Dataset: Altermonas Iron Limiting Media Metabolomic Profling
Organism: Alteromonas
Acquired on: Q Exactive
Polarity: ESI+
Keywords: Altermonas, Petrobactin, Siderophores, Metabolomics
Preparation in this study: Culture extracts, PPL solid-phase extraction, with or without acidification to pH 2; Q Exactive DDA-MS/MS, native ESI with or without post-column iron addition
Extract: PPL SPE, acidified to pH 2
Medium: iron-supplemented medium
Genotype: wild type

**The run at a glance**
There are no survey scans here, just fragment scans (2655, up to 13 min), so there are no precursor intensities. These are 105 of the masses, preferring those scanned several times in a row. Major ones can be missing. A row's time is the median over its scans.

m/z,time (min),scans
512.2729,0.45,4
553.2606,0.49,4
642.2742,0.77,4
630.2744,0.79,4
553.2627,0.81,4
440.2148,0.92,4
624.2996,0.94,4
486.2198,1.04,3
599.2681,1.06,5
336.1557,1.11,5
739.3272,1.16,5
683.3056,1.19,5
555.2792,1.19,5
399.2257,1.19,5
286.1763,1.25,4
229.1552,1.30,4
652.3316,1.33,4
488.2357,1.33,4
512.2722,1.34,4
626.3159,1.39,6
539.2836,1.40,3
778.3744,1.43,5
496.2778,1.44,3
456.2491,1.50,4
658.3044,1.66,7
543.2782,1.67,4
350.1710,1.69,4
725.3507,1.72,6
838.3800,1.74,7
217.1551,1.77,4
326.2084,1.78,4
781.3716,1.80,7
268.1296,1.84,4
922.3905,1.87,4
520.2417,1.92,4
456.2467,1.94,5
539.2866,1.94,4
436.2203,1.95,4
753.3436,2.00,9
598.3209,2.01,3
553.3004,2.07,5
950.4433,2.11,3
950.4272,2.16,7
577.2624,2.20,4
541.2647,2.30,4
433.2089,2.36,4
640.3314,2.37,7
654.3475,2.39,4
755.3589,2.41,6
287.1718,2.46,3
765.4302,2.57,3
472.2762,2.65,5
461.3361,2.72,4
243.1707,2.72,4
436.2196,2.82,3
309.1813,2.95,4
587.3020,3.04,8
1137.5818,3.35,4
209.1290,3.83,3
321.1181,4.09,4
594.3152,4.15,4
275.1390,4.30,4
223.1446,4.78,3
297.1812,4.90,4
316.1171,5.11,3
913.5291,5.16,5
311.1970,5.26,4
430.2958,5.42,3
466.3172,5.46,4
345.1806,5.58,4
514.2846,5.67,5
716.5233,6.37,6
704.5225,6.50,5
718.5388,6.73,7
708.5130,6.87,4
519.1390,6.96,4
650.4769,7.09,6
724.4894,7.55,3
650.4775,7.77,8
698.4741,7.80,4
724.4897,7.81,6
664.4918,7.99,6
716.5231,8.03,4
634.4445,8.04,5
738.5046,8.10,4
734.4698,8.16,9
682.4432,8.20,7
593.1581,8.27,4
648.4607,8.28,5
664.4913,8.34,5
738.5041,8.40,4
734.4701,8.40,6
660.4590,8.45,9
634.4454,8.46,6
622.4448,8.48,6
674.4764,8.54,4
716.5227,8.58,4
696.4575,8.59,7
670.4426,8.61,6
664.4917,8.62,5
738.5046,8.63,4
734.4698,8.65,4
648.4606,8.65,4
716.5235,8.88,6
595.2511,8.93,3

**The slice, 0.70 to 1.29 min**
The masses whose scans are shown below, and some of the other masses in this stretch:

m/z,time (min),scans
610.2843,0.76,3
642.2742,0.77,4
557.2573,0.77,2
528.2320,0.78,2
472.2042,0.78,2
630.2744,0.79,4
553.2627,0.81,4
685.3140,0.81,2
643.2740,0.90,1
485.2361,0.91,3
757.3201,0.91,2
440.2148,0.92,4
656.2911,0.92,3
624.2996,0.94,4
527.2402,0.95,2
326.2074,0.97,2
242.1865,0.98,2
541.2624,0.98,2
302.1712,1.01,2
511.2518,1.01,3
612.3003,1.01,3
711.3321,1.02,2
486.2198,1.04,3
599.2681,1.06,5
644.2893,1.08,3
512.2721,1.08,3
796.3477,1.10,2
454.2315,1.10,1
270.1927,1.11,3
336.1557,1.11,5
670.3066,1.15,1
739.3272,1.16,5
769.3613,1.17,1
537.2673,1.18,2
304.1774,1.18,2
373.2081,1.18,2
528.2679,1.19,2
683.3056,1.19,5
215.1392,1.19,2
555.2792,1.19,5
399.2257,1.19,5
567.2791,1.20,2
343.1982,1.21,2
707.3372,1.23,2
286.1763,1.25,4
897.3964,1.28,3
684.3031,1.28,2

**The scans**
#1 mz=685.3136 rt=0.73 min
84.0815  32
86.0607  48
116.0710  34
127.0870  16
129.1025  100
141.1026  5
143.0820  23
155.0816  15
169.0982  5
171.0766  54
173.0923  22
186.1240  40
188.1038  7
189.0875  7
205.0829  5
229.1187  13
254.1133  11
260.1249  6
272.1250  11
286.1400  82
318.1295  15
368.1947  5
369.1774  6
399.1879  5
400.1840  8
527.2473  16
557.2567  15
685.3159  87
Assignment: Likely formula C28H44N8O12 ([M+H]+, ion C28H45N8O12+). (p = 0.89).
Assigned peaks:
  84.0815 C5H10N+
  86.0607 C4H8NO+
  116.0710 C5H10NO2+
  127.0870 C6H11N2O+
  129.1025 C6H13N2O+
  141.1026 C7H13N2O+
  143.0820 C6H11N2O2+
  155.0816 C7H11N2O2+
  169.0982 C8H13N2O2+
  171.0766 C7H11N2O3+
  173.0923 C7H13N2O3+
  186.1240 C8H16N3O2+
  188.1038 C7H14N3O3+
  189.0875 C7H13N2O4+
  229.1187 C10H17N2O4+
  254.1133 C11H16N3O4+
  286.1400 C12H20N3O5+
  368.1947 C16H26N5O5+
  527.2473 C22H35N6O9+
  557.2567 C23H37N6O10+
  685.3159 C28H45N8O12+ (precursor)

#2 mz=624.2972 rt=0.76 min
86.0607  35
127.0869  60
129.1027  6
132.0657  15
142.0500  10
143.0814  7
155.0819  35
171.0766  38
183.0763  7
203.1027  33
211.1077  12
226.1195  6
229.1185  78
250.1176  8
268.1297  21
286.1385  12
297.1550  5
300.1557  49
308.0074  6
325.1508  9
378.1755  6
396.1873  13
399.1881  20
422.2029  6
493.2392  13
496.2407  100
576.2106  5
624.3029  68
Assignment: Likely formula C27H41N7O10 ([M+H]+, ion C27H42N7O10+). (p = 0.96).
Assigned peaks:
  86.0607 C4H8NO+
  127.0869 C6H11N2O+
  129.1027 C6H13N2O+
  132.0657 C5H10NO3+
  142.0500 C6H8NO3+
  143.0814 C6H11N2O2+
  155.0819 C7H11N2O2+
  171.0766 C7H11N2O3+
  183.0763 C8H11N2O3+
  203.1027 C8H15N2O4+
  211.1077 C10H15N2O3+
  226.1195 C10H16N3O3+
  229.1185 C10H17N2O4+
  268.1297 C12H18N3O4+
  300.1557 C13H22N3O5+
  399.1881 C17H27N4O7+
  496.2407 C22H34N5O8+
  624.3029 C27H42N7O10+ (precursor)

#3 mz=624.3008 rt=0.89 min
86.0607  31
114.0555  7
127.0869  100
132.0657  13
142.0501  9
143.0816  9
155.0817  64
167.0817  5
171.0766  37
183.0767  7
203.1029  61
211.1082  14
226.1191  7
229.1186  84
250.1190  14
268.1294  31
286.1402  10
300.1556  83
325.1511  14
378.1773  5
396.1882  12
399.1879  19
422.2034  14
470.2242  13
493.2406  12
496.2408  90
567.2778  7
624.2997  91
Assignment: Likely formula C27H41N7O10 ([M+H]+, ion C27H42N7O10+). (p = 0.96).
Assigned peaks:
  86.0607 C4H8NO+
  114.0555 C5H8NO2+
  127.0869 C6H11N2O+
  132.0657 C5H10NO3+
  142.0501 C6H8NO3+
  143.0816 C6H11N2O2+
  155.0817 C7H11N2O2+
  167.0817 C8H11N2O2+
  171.0766 C7H11N2O3+
  183.0767 C8H11N2O3+
  203.1029 C8H15N2O4+
  211.1082 C10H15N2O3+
  226.1191 C10H16N3O3+
  229.1186 C10H17N2O4+
  250.1190 C12H16N3O3+
  268.1294 C12H18N3O4+
  286.1402 C12H20N3O5+
  300.1556 C13H22N3O5+
  399.1879 C17H27N4O7+
  470.2242 C20H32N5O8+
  493.2406 C22H33N6O7+
  496.2408 C22H34N5O8+
  567.2778 C25H39N6O9+ loss of C2H3NO
  624.2997 C27H42N7O10+ (precursor)

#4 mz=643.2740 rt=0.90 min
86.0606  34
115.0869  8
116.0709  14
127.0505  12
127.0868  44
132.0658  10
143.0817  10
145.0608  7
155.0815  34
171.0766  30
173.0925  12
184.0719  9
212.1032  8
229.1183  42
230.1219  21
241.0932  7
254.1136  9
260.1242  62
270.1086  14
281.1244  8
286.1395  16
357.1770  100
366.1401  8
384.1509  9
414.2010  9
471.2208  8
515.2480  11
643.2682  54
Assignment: Best ion formula, uncertain: C26H40N7O12+. What was isolated is the M+1 isotope of that ion. (p = 0.63)

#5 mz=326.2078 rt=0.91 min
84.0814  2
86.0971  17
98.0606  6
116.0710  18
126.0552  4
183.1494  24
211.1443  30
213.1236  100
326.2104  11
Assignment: Likely formula C16H27N3O4 ([M+H]+, ion C16H28N3O4+). (p = 0.98). Class: Polypeptides.
Assigned peaks:
  86.0971 C5H12N+
  98.0606 C5H8NO+
  116.0710 C5H10NO2+
  183.1494 C10H19N2O+
  211.1443 C11H19N2O2+
  213.1236 C10H17N2O3+
  326.2104 C16H28N3O4+ (precursor)
Candidates for C16H27N3O4 [M+H]+, with the chance of each:
  Ile-Pro-Pro, CCC(C)C(N)C(=O)N1CCCC1C(=O)N1CCCC1C(=O)O, p=0.47
  Leu-Pro-Pro, CC(C)CC(N)C(=O)N1CCCC1C(=O)N1CCCC1C(=O)O, p=0.32
  none of these, p=0.21

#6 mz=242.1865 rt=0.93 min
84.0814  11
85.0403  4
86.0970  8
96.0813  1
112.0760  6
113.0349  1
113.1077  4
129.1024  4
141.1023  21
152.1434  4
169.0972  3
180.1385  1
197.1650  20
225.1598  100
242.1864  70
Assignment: The ion is C12H24N3O2+. (p = 0.96).
Assigned peaks:
  84.0814 C5H10N+
  85.0403 C3H5N2O+
  86.0970 C5H12N+
  112.0760 C6H10NO+
  113.1077 C6H13N2+
  129.1024 C6H13N2O+
  141.1023 C7H13N2O+
  197.1650 C11H21N2O+ loss of CH3NO
  225.1598 C12H21N2O2+ loss of NH3
  242.1864 C12H24N3O2+ (precursor)

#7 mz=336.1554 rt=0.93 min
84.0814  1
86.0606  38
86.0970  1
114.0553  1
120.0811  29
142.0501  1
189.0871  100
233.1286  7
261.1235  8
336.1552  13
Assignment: Likely formula C16H21N3O5 ([M+H]+, ion C16H22N3O5+). (p = 1.00). Class: Carboxylic acids and derivatives.
Assigned peaks:
  86.0606 C4H8NO+
  120.0811 C8H10N+
  189.0871 C7H13N2O4+
  233.1286 C13H17N2O2+
  261.1235 C14H17N2O3+ loss of C2H5NO2
  336.1552 C16H22N3O5+ (precursor)
Candidates for C16H21N3O5 [M+H]+, with the chance of each:
  NC(Cc1ccccc1)C(=O)N1CC(O)CC1C(=O)NCC(=O)O (in silico), p=0.22
  none of these, p=0.78

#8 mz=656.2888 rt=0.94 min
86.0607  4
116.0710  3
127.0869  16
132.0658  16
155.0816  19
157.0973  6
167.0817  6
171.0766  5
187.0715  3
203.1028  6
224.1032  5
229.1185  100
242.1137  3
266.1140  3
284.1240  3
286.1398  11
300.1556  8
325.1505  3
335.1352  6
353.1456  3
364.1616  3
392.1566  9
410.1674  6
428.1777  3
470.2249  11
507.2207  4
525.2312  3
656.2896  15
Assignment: Likely formula C27H41N7O12 ([M+H]+, ion C27H42N7O12+). (p = 0.79).
Assigned peaks:
  127.0869 C6H11N2O+
  132.0658 C5H10NO3+
  155.0816 C7H11N2O2+
  157.0973 C7H13N2O2+
  167.0817 C8H11N2O2+
  171.0766 C7H11N2O3+
  203.1028 C8H15N2O4+
  224.1032 C10H14N3O3+
  229.1185 C10H17N2O4+
  286.1398 C12H20N3O5+
  300.1556 C13H22N3O5+
  656.2896 C27H42N7O12+ (precursor)
Candidates for C27H41N7O12 [M+H]+, with the chance of each:
  NC(CCC(=O)O)C(=O)NCC(=O)N1CCCC1C(=O)NC(CO)C(=O)NCC(=O)N1CCCC1C(=O)N1CC(O)CC1C(=O)O (in silico), p=0.11
  none of these, p=0.89

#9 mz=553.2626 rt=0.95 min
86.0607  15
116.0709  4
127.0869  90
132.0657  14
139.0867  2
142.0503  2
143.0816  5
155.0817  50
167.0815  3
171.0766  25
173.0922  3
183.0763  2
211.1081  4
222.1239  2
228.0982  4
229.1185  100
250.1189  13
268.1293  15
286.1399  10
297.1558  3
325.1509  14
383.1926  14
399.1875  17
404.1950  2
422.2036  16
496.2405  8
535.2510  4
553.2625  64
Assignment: [M+H]+ of C24H36N6O9; a weak lead is NCC(=O)N1CCCC1C(=O)N1CC(O)CC1C(=O)NCC(=O)N1CCCC1C(=O)N1CC(O)CC1C(=O)O or something close to it. (p = 0.55). Class: Carboxylic acids and derivatives.
Assigned peaks:
  86.0607 C4H8NO+
  127.0869 C6H11N2O+
  132.0657 C5H10NO3+
  143.0816 C6H11N2O2+
  155.0817 C7H11N2O2+
  171.0766 C7H11N2O3+
  211.1081 C10H15N2O3+
  228.0982 C9H14N3O4+
  229.1185 C10H17N2O4+
  250.1189 C12H16N3O3+
  268.1293 C12H18N3O4+
  286.1399 C12H20N3O5+
  383.1926 C17H27N4O6+
  399.1875 C17H27N4O7+
  422.2036 C19H28N5O6+
  496.2405 C22H34N5O8+ loss of C2H3NO
  553.2625 C24H37N6O9+ (precursor)

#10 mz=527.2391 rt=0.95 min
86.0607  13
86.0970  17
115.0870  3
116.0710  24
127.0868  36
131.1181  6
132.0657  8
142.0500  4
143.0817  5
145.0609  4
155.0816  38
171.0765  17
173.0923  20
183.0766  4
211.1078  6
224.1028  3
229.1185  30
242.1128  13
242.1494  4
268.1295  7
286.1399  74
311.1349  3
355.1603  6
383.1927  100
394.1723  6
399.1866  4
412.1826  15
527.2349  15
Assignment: Small ions: 173.0923 C7H13N2O3+, 171.0765 C7H11N2O3+, 155.0816 C7H11N2O2+, 132.0657 C5H10NO3+, 131.1181 C6H15N2O+, 127.0868 C6H11N2O+, 116.0710 C5H10NO2+, 86.0970 C5H12N+, 86.0607 C4H8NO+. Often a marker: 86.0970 (leucine or isoleucine immonium); isomers are possible.

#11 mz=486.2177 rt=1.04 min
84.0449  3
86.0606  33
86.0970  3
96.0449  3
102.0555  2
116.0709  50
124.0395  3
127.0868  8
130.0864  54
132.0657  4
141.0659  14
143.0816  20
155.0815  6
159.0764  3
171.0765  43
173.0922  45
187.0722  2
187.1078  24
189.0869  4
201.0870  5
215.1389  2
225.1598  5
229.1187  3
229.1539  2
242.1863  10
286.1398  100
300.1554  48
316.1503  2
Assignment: Small ions: 173.0922 C7H13N2O3+, 171.0765 C7H11N2O3+, 143.0816 C6H11N2O2+, 141.0659 C6H9N2O2+, 130.0864 C6H12NO2+, 127.0868 C6H11N2O+, 116.0709 C5H10NO2+, 86.0606 C4H8NO+.

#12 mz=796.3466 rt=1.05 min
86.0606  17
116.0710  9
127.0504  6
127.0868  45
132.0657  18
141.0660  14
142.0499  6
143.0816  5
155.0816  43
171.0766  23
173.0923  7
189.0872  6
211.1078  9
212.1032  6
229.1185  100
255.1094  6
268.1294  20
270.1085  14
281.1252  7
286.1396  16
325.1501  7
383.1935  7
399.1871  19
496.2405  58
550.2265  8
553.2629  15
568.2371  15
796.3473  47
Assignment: Small ions: 173.0923 C7H13N2O3+, 171.0766 C7H11N2O3+, 143.0816 C6H11N2O2+, 142.0499 C6H8NO3+, 141.0660 C6H9N2O2+, 132.0657 C5H10NO3+, 127.0868 C6H11N2O+, 127.0504 C5H7N2O2+, 116.0710 C5H10NO2+, 86.0606 C4H8NO+.

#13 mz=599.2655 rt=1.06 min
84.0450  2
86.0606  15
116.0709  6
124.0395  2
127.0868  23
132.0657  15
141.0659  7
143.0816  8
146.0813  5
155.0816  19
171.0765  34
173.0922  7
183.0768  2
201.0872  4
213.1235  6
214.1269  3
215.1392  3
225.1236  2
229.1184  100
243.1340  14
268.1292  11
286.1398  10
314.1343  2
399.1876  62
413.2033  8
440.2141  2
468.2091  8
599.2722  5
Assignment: Likely formula C25H38N6O11 ([M+H]+, ion C25H39N6O11+). (p = 0.81).
Assigned peaks:
  86.0606 C4H8NO+
  116.0709 C5H10NO2+
  127.0868 C6H11N2O+
  132.0657 C5H10NO3+
  141.0659 C6H9N2O2+
  143.0816 C6H11N2O2+
  146.0813 C6H12NO3+
  155.0816 C7H11N2O2+
  171.0765 C7H11N2O3+
  173.0922 C7H13N2O3+
  213.1235 C10H17N2O3+
  229.1184 C10H17N2O4+
  243.1340 C11H19N2O4+
  268.1292 C12H18N3O4+
  286.1398 C12H20N3O5+
  468.2091 C20H30N5O8+
  599.2722 C25H39N6O11+ (precursor)

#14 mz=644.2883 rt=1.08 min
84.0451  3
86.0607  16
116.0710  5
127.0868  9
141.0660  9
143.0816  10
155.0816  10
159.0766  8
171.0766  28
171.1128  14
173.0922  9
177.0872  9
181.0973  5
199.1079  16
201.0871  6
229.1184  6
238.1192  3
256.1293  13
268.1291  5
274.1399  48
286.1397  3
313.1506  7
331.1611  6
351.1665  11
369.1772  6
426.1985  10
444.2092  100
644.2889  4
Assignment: Tentative formulas, best first: C25H46N3O16+, score 0.14. Small ions: 173.0922 C7H13N2O3+, 171.0766 C7H11N2O3+, 159.0766 C6H11N2O3+, 155.0816 C7H11N2O2+, 143.0816 C6H11N2O2+, 141.0660 C6H9N2O2+, 127.0868 C6H11N2O+, 86.0607 C4H8NO+.

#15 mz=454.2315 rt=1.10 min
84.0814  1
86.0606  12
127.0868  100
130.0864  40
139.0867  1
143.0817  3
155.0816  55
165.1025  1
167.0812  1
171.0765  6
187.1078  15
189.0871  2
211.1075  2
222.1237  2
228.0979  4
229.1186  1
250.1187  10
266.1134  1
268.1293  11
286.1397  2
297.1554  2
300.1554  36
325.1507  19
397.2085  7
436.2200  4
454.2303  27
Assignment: Tentative formulas, best first: C20H32N5O7+, score 0.09. Small ions: 171.0765 C7H11N2O3+, 130.0864 C6H12NO2+, 127.0868 C6H11N2O+, 86.0606 C4H8NO+.

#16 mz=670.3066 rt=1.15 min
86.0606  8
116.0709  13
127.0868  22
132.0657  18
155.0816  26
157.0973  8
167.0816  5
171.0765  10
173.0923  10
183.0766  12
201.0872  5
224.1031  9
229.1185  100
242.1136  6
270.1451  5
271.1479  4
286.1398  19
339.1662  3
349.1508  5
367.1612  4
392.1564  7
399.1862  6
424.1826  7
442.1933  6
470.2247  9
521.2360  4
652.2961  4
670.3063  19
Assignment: Small ions: 173.0923 C7H13N2O3+, 171.0765 C7H11N2O3+, 157.0973 C7H13N2O2+, 132.0657 C5H10NO3+, 127.0868 C6H11N2O+, 116.0709 C5H10NO2+, 86.0606 C4H8NO+.

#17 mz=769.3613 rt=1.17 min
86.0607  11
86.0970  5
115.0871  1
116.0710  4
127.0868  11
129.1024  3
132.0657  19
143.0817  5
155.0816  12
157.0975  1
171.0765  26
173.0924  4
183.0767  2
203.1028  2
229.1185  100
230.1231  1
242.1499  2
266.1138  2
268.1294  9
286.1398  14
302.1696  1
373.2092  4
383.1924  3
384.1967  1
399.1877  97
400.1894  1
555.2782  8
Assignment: Small ions: 171.0765 C7H11N2O3+, 155.0816 C7H11N2O2+, 132.0657 C5H10NO3+, 127.0868 C6H11N2O+, 86.0607 C4H8NO+.

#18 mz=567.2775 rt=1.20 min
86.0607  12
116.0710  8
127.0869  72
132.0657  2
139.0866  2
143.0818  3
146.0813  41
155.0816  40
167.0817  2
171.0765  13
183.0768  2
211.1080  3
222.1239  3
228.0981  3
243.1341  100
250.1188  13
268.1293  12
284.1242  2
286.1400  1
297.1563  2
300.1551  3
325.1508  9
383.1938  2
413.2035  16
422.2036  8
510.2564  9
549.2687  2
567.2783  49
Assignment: Small ions: 171.0765 C7H11N2O3+, 155.0816 C7H11N2O2+, 146.0813 C6H12NO3+, 127.0869 C6H11N2O+, 116.0710 C5H10NO2+, 86.0607 C4H8NO+.

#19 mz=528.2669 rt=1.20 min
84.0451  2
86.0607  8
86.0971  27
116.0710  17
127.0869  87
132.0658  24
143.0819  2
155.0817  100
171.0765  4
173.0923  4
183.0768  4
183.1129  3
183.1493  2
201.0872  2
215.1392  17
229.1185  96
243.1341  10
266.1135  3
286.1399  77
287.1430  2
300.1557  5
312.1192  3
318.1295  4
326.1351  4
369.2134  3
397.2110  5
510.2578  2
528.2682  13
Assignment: Tentative formulas, best first: C23H38N5O9+, score 0.28. Small ions: 155.0817 C7H11N2O2+, 132.0658 C5H10NO3+, 127.0869 C6H11N2O+, 116.0710 C5H10NO2+, 86.0971 C5H12N+, 86.0607 C4H8NO+. Often a marker: 86.0971 (leucine or isoleucine immonium); isomers are possible.

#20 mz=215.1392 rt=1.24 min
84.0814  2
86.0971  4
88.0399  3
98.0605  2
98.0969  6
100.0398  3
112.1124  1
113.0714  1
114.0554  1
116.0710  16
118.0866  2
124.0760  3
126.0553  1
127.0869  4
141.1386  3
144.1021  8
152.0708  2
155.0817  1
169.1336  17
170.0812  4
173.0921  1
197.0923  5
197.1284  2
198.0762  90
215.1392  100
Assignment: Likely formula C10H18N2O3 ([M+H]+, ion C10H19N2O3+).

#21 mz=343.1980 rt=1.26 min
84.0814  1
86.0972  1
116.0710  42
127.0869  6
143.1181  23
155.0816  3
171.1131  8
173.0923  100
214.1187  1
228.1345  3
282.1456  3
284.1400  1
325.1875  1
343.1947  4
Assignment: Likely formula C15H26N4O5 ([M+H]+, ion C15H27N4O5+). (p = 1.00). Class: Polypeptides.
Assigned peaks:
  116.0710 C5H10NO2+
  127.0869 C6H11N2O+
  143.1181 C7H15N2O+
  171.1131 C8H15N2O2+
  173.0923 C7H13N2O3+
  343.1947 C15H27N4O5+ (precursor)

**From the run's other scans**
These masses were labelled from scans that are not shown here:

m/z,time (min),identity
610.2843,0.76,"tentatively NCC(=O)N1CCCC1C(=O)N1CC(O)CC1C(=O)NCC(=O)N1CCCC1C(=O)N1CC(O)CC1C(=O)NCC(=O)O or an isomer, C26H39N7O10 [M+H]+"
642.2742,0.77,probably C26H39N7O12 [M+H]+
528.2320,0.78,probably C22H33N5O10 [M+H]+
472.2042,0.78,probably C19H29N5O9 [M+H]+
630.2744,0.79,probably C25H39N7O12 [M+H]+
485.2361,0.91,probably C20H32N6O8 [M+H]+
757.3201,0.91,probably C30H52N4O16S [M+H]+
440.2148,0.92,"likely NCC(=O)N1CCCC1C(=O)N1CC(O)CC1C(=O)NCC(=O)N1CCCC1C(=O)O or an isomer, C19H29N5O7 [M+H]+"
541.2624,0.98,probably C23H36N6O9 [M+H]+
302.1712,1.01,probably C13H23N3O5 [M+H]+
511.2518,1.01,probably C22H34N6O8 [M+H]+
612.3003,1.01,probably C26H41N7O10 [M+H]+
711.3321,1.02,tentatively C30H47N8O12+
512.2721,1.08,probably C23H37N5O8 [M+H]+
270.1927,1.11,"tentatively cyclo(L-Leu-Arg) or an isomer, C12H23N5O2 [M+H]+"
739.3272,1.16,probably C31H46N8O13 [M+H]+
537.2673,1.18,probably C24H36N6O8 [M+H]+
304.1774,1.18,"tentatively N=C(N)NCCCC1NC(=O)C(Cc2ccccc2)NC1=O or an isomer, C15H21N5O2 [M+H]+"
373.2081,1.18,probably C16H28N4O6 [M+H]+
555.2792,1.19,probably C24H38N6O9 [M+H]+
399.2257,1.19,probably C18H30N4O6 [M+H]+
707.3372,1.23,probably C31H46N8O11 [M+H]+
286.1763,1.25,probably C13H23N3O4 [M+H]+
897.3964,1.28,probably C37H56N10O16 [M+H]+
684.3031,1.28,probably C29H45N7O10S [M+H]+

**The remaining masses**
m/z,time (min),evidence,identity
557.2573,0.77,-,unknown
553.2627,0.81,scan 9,"tentatively NCC(=O)N1CCCC1C(=O)N1CC(O)CC1C(=O)NCC(=O)N1CCCC1C(=O)N1CC(O)CC1C(=O)O or an isomer, C24H36N6O9 [M+H]+"
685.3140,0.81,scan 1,probably C28H44N8O12 [M+H]+
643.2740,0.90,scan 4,perhaps an isotope peak of C26H40N7O12+
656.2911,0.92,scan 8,probably C27H41N7O12 [M+H]+
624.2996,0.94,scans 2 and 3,probably C27H41N7O10 [M+H]+
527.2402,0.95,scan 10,unknown
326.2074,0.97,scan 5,probably C16H27N3O4 [M+H]+
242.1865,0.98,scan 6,C12H24N3O2+
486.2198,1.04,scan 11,unknown
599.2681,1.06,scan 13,probably C25H38N6O11 [M+H]+
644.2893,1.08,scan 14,unknown
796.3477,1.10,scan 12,unknown
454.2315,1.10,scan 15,unknown
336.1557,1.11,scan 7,probably C16H21N3O5 [M+H]+
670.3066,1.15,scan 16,unknown
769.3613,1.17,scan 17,unknown
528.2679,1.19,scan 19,unknown
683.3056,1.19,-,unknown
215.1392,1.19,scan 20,probably C10H18N2O3 [M+H]+
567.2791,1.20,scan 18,unknown
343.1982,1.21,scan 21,probably C15H26N4O5 [M+H]+